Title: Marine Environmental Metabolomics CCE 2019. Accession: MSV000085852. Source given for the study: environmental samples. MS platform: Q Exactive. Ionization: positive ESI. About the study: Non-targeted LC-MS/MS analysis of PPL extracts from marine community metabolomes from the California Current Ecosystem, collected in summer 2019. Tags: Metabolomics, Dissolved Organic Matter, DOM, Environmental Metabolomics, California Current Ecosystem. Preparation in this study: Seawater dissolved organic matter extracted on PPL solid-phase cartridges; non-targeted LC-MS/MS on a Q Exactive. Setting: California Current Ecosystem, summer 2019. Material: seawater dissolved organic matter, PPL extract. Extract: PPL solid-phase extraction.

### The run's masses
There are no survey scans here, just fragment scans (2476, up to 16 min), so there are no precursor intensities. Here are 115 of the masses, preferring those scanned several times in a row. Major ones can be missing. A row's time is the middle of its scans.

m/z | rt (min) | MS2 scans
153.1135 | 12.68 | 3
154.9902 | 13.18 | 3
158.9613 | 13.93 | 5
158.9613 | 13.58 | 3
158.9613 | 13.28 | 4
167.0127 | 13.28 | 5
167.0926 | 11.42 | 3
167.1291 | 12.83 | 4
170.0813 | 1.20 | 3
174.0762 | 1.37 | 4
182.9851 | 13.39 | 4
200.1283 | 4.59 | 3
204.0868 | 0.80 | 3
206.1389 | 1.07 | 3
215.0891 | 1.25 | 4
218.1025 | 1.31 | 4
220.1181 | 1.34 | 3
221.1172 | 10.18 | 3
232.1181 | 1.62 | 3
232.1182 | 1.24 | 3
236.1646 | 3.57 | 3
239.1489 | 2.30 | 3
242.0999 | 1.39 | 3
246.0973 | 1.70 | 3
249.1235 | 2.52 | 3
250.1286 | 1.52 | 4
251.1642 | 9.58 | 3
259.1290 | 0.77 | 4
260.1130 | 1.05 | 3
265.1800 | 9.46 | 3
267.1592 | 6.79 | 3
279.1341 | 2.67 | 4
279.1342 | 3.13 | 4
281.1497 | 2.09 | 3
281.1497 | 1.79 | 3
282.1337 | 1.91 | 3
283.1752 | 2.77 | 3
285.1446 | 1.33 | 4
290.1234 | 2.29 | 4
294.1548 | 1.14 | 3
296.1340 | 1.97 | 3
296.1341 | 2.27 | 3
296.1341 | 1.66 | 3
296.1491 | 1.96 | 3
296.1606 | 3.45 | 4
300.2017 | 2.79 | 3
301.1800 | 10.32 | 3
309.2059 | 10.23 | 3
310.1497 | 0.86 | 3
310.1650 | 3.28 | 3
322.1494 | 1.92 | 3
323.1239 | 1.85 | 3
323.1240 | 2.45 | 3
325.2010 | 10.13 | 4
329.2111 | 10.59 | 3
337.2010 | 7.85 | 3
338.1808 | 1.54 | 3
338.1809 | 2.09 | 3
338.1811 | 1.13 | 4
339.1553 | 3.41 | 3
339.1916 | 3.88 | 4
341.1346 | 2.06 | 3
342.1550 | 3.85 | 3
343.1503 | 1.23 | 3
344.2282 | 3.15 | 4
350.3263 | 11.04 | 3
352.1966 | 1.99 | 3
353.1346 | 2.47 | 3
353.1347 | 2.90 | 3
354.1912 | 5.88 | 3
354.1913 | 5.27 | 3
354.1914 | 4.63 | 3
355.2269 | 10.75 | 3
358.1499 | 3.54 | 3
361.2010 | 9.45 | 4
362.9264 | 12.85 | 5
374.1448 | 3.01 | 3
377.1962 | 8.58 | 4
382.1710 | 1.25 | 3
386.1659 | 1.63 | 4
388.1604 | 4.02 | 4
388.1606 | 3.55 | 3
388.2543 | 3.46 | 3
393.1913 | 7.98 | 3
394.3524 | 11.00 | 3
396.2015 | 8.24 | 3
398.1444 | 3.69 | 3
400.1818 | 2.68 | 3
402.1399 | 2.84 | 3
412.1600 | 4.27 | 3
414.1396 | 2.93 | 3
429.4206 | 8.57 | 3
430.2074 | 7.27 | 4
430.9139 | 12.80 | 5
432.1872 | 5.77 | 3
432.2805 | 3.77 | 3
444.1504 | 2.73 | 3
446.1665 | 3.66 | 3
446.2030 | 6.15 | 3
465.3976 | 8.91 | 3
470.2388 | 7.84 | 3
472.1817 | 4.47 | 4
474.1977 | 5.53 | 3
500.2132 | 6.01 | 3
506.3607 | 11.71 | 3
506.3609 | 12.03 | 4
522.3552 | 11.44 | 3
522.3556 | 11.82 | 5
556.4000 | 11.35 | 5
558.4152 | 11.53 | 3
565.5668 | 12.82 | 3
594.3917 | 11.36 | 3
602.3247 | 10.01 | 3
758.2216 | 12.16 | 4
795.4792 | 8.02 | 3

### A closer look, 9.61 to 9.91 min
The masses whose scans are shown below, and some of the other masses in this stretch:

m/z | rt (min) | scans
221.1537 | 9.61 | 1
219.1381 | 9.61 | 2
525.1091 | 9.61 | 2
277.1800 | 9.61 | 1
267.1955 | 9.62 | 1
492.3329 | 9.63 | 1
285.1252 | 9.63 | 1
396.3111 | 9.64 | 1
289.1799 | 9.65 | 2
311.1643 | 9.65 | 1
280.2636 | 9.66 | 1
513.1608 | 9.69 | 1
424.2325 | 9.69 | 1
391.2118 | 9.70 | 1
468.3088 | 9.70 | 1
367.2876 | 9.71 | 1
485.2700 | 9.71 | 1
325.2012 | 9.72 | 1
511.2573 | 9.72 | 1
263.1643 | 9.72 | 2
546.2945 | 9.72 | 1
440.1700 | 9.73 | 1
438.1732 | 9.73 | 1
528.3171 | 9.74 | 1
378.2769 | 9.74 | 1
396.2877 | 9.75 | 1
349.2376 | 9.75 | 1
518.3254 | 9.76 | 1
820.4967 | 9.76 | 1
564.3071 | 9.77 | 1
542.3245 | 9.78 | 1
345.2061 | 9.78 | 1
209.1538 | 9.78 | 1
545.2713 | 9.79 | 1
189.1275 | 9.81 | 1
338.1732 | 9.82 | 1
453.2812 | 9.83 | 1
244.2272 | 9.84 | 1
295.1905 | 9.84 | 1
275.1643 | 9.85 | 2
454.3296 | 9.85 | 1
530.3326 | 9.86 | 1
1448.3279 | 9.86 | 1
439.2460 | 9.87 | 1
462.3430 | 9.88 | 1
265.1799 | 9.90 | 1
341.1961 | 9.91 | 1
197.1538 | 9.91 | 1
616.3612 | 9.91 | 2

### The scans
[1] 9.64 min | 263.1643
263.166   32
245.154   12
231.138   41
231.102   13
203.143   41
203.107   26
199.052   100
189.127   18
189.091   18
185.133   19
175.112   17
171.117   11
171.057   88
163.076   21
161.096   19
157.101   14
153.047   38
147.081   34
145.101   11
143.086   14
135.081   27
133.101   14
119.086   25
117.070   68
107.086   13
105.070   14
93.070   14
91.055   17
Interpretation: The ion is C16H23O3+.
Candidates, with the chance of each:
CC1CCCC=CC2CC(O)CC2C(O)C=CC(=O)O1 as [M+H-H2O]+: 0.16
Methyl pechueloate, C=C(C(=O)OC)C1CCC(C)C2CC(=O)C(C)=C2C1 as [M+H]+: 0.07
C=C(C(=O)OC)C1CCC(C)C2CC(=O)C(C)=CC12 as [M+H]+: 0.05
Acutifolane A, C=CC1=CC(=O)C2(C(=O)OC)C(C)CCC2(C)C1C as [M+H]+: 0.05
something else: 0.67
Peaks:
91.055 = C7H7+
93.070 = C7H9+
105.070 = C8H9+
107.086 = C8H11+
117.070 = C9H9+
119.086 = C9H11+
133.101 = C10H13+
135.081 = C9H11O+
143.086 = C11H11+
147.081 = C10H11O+
157.101 = C12H13+
161.096 = C11H13O+
163.076 = C10H11O2+
171.117 = C13H15+ (loss of C3H8O3)
175.112 = C12H15O+ (loss of C4H8O2)
185.133 = C14H17+ (loss of C2H6O3)
189.091 = C12H13O2+ (loss of C4H10O)
189.127 = C13H17O+ (loss of C3H6O2)
203.107 = C13H15O2+ (loss of C3H8O)
203.143 = C14H19O+ (loss of C2H4O2)
231.138 = C15H19O2+ (loss of CH4O)
245.154 = C16H21O2+ (loss of H2O)
263.166 = precursor

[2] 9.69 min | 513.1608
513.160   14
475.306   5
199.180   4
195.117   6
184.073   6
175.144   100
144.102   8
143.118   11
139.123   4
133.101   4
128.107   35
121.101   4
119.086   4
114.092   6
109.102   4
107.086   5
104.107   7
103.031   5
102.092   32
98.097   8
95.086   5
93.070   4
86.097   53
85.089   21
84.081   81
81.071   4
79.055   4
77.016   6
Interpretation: Fragments with one fitting formula: 144.102 C7H14NO2+, 143.118 C7H15N2O+, 128.107 C7H14NO+, 114.092 C6H12NO+, 104.107 C5H14NO+, 102.092 C5H12NO+, 98.097 C6H12N+, 86.097 C5H12N+, 84.081 C5H10N+. Possible markers: 84.081 (lysine or pipecolate immonium). No formula scored well. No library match.

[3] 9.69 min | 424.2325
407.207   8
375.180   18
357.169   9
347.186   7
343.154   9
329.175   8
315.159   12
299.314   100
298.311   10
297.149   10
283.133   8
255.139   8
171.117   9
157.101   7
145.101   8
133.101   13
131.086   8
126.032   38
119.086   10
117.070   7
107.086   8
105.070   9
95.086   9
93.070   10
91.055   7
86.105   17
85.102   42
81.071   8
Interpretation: The ion is C22H34NO7+. This scan alone may not settle the call.

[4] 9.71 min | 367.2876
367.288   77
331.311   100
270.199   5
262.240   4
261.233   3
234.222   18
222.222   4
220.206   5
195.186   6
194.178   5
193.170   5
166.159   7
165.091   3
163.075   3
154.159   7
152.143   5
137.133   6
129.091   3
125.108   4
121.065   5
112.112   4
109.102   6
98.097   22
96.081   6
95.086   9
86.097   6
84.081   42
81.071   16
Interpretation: Mass differences fit HCl to 331.311. Fragments with one fitting formula: 166.159 C11H20N+, 154.159 C10H20N+, 137.133 C10H17+, 121.065 C8H9O+, 109.102 C8H13+, 98.097 C6H12N+, 96.081 C6H10N+, 95.086 C7H11+, 86.097 C5H12N+, 84.081 C5H10N+, 81.071 C6H9+. Possible markers: 84.081 (lysine or pipecolate immonium). No formula scored well. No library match.

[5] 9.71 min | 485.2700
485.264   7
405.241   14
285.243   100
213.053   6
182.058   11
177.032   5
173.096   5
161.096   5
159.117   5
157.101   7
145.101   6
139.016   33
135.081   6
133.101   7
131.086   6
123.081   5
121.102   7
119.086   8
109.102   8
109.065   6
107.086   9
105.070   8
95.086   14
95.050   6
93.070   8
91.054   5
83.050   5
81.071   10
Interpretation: Fragments with one fitting formula: 157.101 C12H13+, 135.081 C9H11O+, 133.101 C10H13+, 131.086 C10H11+, 123.081 C8H11O+, 121.102 C9H13+, 119.086 C9H11+, 109.102 C8H13+, 109.065 C7H9O+, 107.086 C8H11+, 105.070 C8H9+, 95.086 C7H11+, 95.050 C6H7O+, 93.070 C7H9+, 91.054 C7H7+, 81.071 C6H9+. No formula scored well. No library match.

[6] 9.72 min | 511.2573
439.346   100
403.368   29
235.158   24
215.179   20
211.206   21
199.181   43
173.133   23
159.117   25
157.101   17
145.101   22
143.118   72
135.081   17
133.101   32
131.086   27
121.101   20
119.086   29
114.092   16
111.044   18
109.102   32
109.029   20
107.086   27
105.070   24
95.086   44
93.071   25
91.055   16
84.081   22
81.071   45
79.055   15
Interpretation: Fragments with one fitting formula: 173.133 C13H17+, 159.117 C12H15+, 143.118 C7H15N2O+, 135.081 C9H11O+, 133.101 C10H13+, 131.086 C10H11+, 121.101 C9H13+, 119.086 C9H11+, 114.092 C6H12NO+, 111.044 C6H7O2+, 109.102 C8H13+, 109.029 C6H5O2+, 107.086 C8H11+, 105.070 C8H9+, 95.086 C7H11+, 93.071 C7H9+, 91.055 C7H7+, 84.081 C5H10N+, 81.071 C6H9+, 79.055 C6H7+. Possible markers: 91.055 (benzyl or tropylium), 84.081 (lysine or pipecolate immonium). No formula scored well. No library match.

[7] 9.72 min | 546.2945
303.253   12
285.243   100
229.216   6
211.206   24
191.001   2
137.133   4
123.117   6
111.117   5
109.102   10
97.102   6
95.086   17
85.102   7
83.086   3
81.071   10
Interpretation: A weak lead: SQMG 14:0, C23H44O11S, [M+NH4]+.
Peaks:
81.071 = C6H9+
85.102 = C6H13+
95.086 = C7H11+
97.102 = C7H13+
109.102 = C8H13+
111.117 = C8H15+
123.117 = C9H15+
137.133 = C10H17+
211.206 = C14H27O+
229.216 = C14H29O2+
285.243 = C17H33O3+
303.253 = C17H35O4+

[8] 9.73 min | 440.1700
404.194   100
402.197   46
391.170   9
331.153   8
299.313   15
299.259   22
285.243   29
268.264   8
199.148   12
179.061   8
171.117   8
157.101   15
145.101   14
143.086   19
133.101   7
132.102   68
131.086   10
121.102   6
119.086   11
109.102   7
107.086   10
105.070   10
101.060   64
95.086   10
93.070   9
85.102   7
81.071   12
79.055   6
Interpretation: Mass differences fit HCl to 404.194. Fragments with one fitting formula: 171.117 C13H15+, 157.101 C12H13+, 143.086 C11H11+, 133.101 C10H13+, 132.102 C6H14NO2+, 131.086 C10H11+, 121.102 C9H13+, 119.086 C9H11+, 109.102 C8H13+, 107.086 C8H11+, 105.070 C8H9+, 101.060 C5H9O2+, 95.086 C7H11+, 93.070 C7H9+, 85.102 C6H13+, 81.071 C6H9+, 79.055 C6H7+. No formula scored well. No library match.

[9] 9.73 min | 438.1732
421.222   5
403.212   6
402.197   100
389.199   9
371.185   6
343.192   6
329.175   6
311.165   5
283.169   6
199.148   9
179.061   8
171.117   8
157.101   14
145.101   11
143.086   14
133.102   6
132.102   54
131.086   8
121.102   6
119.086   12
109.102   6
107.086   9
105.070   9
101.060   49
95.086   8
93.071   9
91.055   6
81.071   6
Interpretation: Mass differences fit HCl to 402.197. Fragments with one fitting formula: 171.117 C13H15+, 157.101 C12H13+, 143.086 C11H11+, 133.102 C10H13+, 132.102 C6H14NO2+, 131.086 C10H11+, 121.102 C9H13+, 119.086 C9H11+, 109.102 C8H13+, 107.086 C8H11+, 105.070 C8H9+, 101.060 C5H9O2+, 95.086 C7H11+, 93.071 C7H9+, 91.055 C7H7+, 81.071 C6H9+. No formula scored well. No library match.

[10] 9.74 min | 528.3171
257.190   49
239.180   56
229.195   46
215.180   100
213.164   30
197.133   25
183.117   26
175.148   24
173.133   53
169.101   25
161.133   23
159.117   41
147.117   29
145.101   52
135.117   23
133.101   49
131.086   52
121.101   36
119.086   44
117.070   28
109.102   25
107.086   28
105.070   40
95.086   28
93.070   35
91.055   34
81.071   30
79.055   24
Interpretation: Ion formula probably C27H46NO9+.
Peaks:
79.055 = C6H7+
81.071 = C6H9+
91.055 = C7H7+
93.070 = C7H9+
95.086 = C7H11+
105.070 = C8H9+
107.086 = C8H11+
109.102 = C8H13+
117.070 = C9H9+
119.086 = C9H11+
121.101 = C9H13+
131.086 = C10H11+
133.101 = C10H13+
135.117 = C10H15+
147.117 = C11H15+
159.117 = C12H15+
161.133 = C12H17+
169.101 = C13H13+
173.133 = C13H17+
175.148 = C13H19+
183.117 = C14H15+
197.133 = C15H17+
213.164 = C16H21+
215.180 = C16H23+
229.195 = C17H25+
239.180 = C18H23+
257.190 = C18H25O+

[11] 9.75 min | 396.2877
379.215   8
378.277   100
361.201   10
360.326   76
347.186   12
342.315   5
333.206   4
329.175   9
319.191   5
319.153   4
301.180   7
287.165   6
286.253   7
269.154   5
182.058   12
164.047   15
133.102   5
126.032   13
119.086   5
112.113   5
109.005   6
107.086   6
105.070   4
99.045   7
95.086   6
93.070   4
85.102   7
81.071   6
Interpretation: Mass differences fit H2O to 378.277. Fragments with one fitting formula: 133.102 C10H13+, 119.086 C9H11+, 107.086 C8H11+, 99.045 C5H7O2+, 95.086 C7H11+, 85.102 C6H13+, 81.071 C6H9+. No formula scored well. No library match.

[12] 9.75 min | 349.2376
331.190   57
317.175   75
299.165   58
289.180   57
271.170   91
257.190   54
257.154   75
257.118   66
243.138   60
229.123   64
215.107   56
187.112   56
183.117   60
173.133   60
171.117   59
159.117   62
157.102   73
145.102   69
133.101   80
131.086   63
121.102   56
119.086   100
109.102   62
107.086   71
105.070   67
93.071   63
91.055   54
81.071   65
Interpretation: Ion C21H33O4+, likely [M+H]+ of C21H32O4; structure open.
Peaks:
81.071 = C6H9+
91.055 = C7H7+
93.071 = C7H9+
105.070 = C8H9+
107.086 = C8H11+
109.102 = C8H13+
119.086 = C9H11+
121.102 = C9H13+
131.086 = C10H11+
133.101 = C10H13+
157.102 = C12H13+
159.117 = C12H15+
171.117 = C13H15+
173.133 = C13H17+
183.117 = C14H15+
187.112 = C13H15O+
257.190 = C18H25O+ (loss of C3H8O3)
271.170 = C18H23O2+
289.180 = C18H25O3+ (loss of C3H8O)

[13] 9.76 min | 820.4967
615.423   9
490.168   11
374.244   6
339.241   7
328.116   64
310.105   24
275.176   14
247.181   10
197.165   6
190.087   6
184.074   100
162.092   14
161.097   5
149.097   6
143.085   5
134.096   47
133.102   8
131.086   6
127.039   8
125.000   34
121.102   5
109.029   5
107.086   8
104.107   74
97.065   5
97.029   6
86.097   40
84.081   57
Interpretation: Fragments with one fitting formula: 149.097 C10H13O+, 134.096 C9H12N+, 133.102 C10H13+, 131.086 C10H11+, 127.039 C6H7O3+, 121.102 C9H13+, 109.029 C6H5O2+, 107.086 C8H11+, 104.107 C5H14NO+, 97.029 C5H5O2+, 86.097 C5H12N+, 84.081 C5H10N+. Possible markers: 104.107 (choline), 84.081 (lysine or pipecolate immonium). No formula scored well. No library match.

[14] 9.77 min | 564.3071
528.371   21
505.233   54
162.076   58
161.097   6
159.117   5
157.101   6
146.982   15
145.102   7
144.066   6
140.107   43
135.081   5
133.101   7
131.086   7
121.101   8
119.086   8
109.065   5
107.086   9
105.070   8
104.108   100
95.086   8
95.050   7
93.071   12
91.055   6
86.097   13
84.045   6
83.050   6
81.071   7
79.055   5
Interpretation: A weak lead: LPC 20:5, C28H48NO7P, [M+Na]+.
Peaks:
79.055 = C6H7+
81.071 = C6H9+
83.050 = C5H7O+
84.045 = C4H6NO+
86.097 = C5H12N+
91.055 = C7H7+
93.071 = C7H9+
95.050 = C6H7O+
95.086 = C7H11+
104.108 = C5H14NO+
105.070 = C8H9+
107.086 = C8H11+
109.065 = C7H9O+
119.086 = C9H11+
121.101 = C9H13+
131.086 = C10H11+
133.101 = C10H13+
135.081 = C9H11O+
140.107 = C8H14NO+
144.066 = C6H10NO3+
146.982 = C2H5NaO4P+
157.101 = C12H13+
159.117 = C12H15+
161.097 = C11H13O+
162.076 = C6H12NO4+
505.233 = C25H39NaO7P+ (loss of C3H9N)

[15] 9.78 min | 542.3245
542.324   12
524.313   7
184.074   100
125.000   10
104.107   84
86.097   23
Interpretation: Appears at about the same time as scan 14, and together they fit one molecule, C28H48NO7P, as [M+Na]+ there and [M+H]+ here. Fragments are those of a lysophosphatidylcholine. Mass fits LPC 20:5, C28H48NO7P, as [M+H]+.
Peaks:
86.097 = C5H12N+
104.107 = C5H14NO+
125.000 = C2H6O4P+
184.074 = C5H15NO4P+
524.313 = C28H47NO6P+ (loss of H2O)
542.324 = precursor

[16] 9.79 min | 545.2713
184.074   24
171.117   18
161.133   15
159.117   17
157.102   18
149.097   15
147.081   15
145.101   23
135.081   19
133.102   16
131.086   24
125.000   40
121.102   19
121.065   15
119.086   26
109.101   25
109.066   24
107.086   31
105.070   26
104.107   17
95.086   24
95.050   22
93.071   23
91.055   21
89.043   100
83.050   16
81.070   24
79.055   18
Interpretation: Fragments with one fitting formula: 171.117 C13H15+, 161.133 C12H17+, 159.117 C12H15+, 157.102 C12H13+, 149.097 C10H13O+, 135.081 C9H11O+, 133.102 C10H13+, 131.086 C10H11+, 121.102 C9H13+, 121.065 C8H9O+, 119.086 C9H11+, 109.101 C8H13+, 107.086 C8H11+, 105.070 C8H9+, 104.107 C5H14NO+, 95.086 C7H11+, 95.050 C6H7O+, 93.071 C7H9+, 91.055 C7H7+, 81.070 C6H9+, 79.055 C6H7+. Possible markers: 104.107 (choline), 91.055 (benzyl or tropylium). No formula scored well. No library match.

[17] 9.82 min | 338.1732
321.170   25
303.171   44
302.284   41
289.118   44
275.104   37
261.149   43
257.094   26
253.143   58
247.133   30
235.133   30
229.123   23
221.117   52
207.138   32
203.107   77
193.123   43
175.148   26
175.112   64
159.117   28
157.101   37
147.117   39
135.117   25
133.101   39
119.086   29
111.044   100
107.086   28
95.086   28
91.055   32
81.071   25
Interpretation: Fragments with one fitting formula: 159.117 C12H15+, 157.101 C12H13+, 147.117 C11H15+, 135.117 C10H15+, 133.101 C10H13+, 119.086 C9H11+, 111.044 C6H7O2+, 107.086 C8H11+, 95.086 C7H11+, 91.055 C7H7+, 81.071 C6H9+. Possible markers: 91.055 (benzyl or tropylium). Tentative formulas, best first: C14H29NO6P+, score 0.22. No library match.

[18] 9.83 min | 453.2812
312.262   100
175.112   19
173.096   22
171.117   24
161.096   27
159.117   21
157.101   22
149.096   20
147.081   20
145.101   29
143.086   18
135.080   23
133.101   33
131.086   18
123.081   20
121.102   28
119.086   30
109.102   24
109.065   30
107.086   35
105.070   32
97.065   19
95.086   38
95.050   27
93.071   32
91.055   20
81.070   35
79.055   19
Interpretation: Ion formula probably C21H43NO7P+. Class: Glycerophospholipids. What was isolated is the M+1 isotope of that ion.

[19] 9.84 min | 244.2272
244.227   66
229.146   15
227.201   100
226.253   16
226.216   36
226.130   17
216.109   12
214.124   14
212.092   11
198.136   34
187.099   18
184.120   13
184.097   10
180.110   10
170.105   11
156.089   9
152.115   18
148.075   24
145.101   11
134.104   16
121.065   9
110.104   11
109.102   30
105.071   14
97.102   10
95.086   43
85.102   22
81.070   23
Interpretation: The ion is C14H30NO2+. This scan alone may not settle the call.
Peaks:
81.070 = C6H9+
85.102 = C6H13+
95.086 = C7H11+
97.102 = C7H13+
105.071 = C8H9+
109.102 = C8H13+
226.216 = C14H28NO+ (loss of H2O)
227.201 = C14H27O2+ (loss of NH3)
244.227 = precursor

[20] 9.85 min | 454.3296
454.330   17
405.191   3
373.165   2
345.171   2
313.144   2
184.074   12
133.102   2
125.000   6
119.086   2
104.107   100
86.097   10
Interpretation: Likely the lipid LPC O-14:0 (C22H48NO6P, [M+H]+).
Peaks:
86.097 = C5H12N+
104.107 = C5H14NO+
125.000 = C2H6O4P+
184.074 = C5H15NO4P+
454.330 = precursor

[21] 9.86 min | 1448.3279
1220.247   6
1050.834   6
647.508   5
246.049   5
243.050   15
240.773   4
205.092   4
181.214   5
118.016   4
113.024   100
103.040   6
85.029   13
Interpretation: Fragments with one fitting formula: 113.024 C5H5O3+, 103.040 C4H7O3+, 85.029 C4H5O2+. No formula scored well. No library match.

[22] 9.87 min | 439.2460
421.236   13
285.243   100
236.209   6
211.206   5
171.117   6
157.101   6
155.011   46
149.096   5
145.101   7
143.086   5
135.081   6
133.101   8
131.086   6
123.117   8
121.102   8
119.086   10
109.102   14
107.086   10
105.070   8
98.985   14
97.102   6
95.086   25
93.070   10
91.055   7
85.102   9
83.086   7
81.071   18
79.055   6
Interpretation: Likely the lipid LPG 14:0 (C20H41O9P, [M+H-H2O]+).
Peaks:
79.055 = C6H7+
81.071 = C6H9+
83.086 = C6H11+
85.102 = C6H13+
91.055 = C7H7+
93.070 = C7H9+
95.086 = C7H11+
97.102 = C7H13+
98.985 = H4O4P+
105.070 = C8H9+
107.086 = C8H11+
109.102 = C8H13+
119.086 = C9H11+
121.102 = C9H13+
123.117 = C9H15+
131.086 = C10H11+
133.101 = C10H13+
135.081 = C9H11O+
143.086 = C11H11+
149.096 = C10H13O+
155.011 = C3H8O5P+
157.101 = C12H13+
171.117 = C13H15+
211.206 = C14H27O+
285.243 = C17H33O3+
421.236 = C20H38O7P+ (loss of H2O)

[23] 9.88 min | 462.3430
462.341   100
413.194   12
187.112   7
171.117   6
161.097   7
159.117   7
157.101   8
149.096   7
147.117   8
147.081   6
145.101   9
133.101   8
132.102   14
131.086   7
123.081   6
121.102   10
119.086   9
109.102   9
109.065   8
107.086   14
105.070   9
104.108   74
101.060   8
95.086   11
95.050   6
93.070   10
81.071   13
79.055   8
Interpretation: Tentatively LDGCC 14:0, CCCCCCCCCCCCCC(=O)OCC(O)COC(OCC[N+](C)(C)C)C(=O)[O-] or a related isomer (C24H47NO7, [M+H]+).
Candidates for C24H47NO7 [M+H]+, with the chance of each:
LDGCC 14:0, CCCCCCCCCCCCCC(=O)OCC(O)COC(OCC[N+](C)(C)C)C(=O)[O-]: 0.41
something else: 0.59
Peaks:
79.055 = C6H7+
81.071 = C6H9+
93.070 = C7H9+
95.050 = C6H7O+
95.086 = C7H11+
101.060 = C5H9O2+
104.108 = C5H14NO+
105.070 = C8H9+
107.086 = C8H11+
109.065 = C7H9O+
109.102 = C8H13+
119.086 = C9H11+
121.102 = C9H13+
123.081 = C8H11O+
131.086 = C10H11+
132.102 = C6H14NO2+
133.101 = C10H13+
147.081 = C10H11O+
147.117 = C11H15+
149.096 = C10H13O+
157.101 = C12H13+
159.117 = C12H15+
161.097 = C11H13O+
171.117 = C13H15+
187.112 = C13H15O+
462.341 = precursor

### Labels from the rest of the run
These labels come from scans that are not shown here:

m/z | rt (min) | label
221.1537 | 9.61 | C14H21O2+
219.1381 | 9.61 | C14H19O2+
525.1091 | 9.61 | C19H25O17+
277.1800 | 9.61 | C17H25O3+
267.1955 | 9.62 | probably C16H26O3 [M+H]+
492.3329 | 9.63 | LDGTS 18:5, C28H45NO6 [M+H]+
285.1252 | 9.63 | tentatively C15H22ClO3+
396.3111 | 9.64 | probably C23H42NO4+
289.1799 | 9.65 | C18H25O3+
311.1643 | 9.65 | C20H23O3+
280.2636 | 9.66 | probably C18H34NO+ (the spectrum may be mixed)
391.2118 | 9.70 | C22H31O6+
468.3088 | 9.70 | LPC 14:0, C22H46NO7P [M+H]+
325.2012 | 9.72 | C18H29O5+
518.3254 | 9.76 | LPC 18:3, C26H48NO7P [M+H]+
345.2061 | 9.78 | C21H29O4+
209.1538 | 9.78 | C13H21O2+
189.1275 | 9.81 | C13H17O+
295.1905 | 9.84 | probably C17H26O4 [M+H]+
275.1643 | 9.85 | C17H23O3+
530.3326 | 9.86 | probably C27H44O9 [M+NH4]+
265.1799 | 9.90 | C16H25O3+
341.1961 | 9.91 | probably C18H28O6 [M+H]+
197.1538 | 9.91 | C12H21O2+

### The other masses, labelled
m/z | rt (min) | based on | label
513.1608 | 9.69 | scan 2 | unknown
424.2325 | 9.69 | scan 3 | probably C22H34NO7+
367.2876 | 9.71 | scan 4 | unknown
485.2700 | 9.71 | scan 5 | unknown
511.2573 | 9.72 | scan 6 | unknown
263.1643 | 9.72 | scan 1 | C16H23O3+
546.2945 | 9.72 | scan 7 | tentatively SQMG 14:0, C23H44O11S [M+NH4]+
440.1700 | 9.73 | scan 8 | unknown
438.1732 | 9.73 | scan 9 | unknown
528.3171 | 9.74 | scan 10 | tentatively C27H46NO9+
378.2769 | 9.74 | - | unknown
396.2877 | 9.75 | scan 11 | unknown
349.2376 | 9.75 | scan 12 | probably C21H32O4 [M+H]+
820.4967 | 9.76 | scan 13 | unknown
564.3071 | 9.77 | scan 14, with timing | probably [M+Na]+ of the molecule that gives 542.3245 (LPC 20:5)
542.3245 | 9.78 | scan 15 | LPC 20:5, C28H48NO7P [M+H]+
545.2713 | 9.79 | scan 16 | unknown
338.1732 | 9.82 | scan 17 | unknown
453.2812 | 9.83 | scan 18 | perhaps an isotope peak of C21H43NO7P+
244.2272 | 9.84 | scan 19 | probably C14H30NO2+
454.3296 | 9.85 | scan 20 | likely LPC O-14:0, C22H48NO6P [M+H]+
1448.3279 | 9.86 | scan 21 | unknown
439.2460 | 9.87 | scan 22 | likely LPG 14:0, C20H41O9P [M+H-H2O]+
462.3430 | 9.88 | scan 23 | tentatively LDGCC 14:0 or an isomer, C24H47NO7 [M+H]+
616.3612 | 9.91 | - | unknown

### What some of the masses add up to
- At 9.78 min, 2 masses probably come from one molecule, LPC 20:5 (C28H48NO7P): 542.3245 [M+H]+ and 564.3071 [M+Na]+.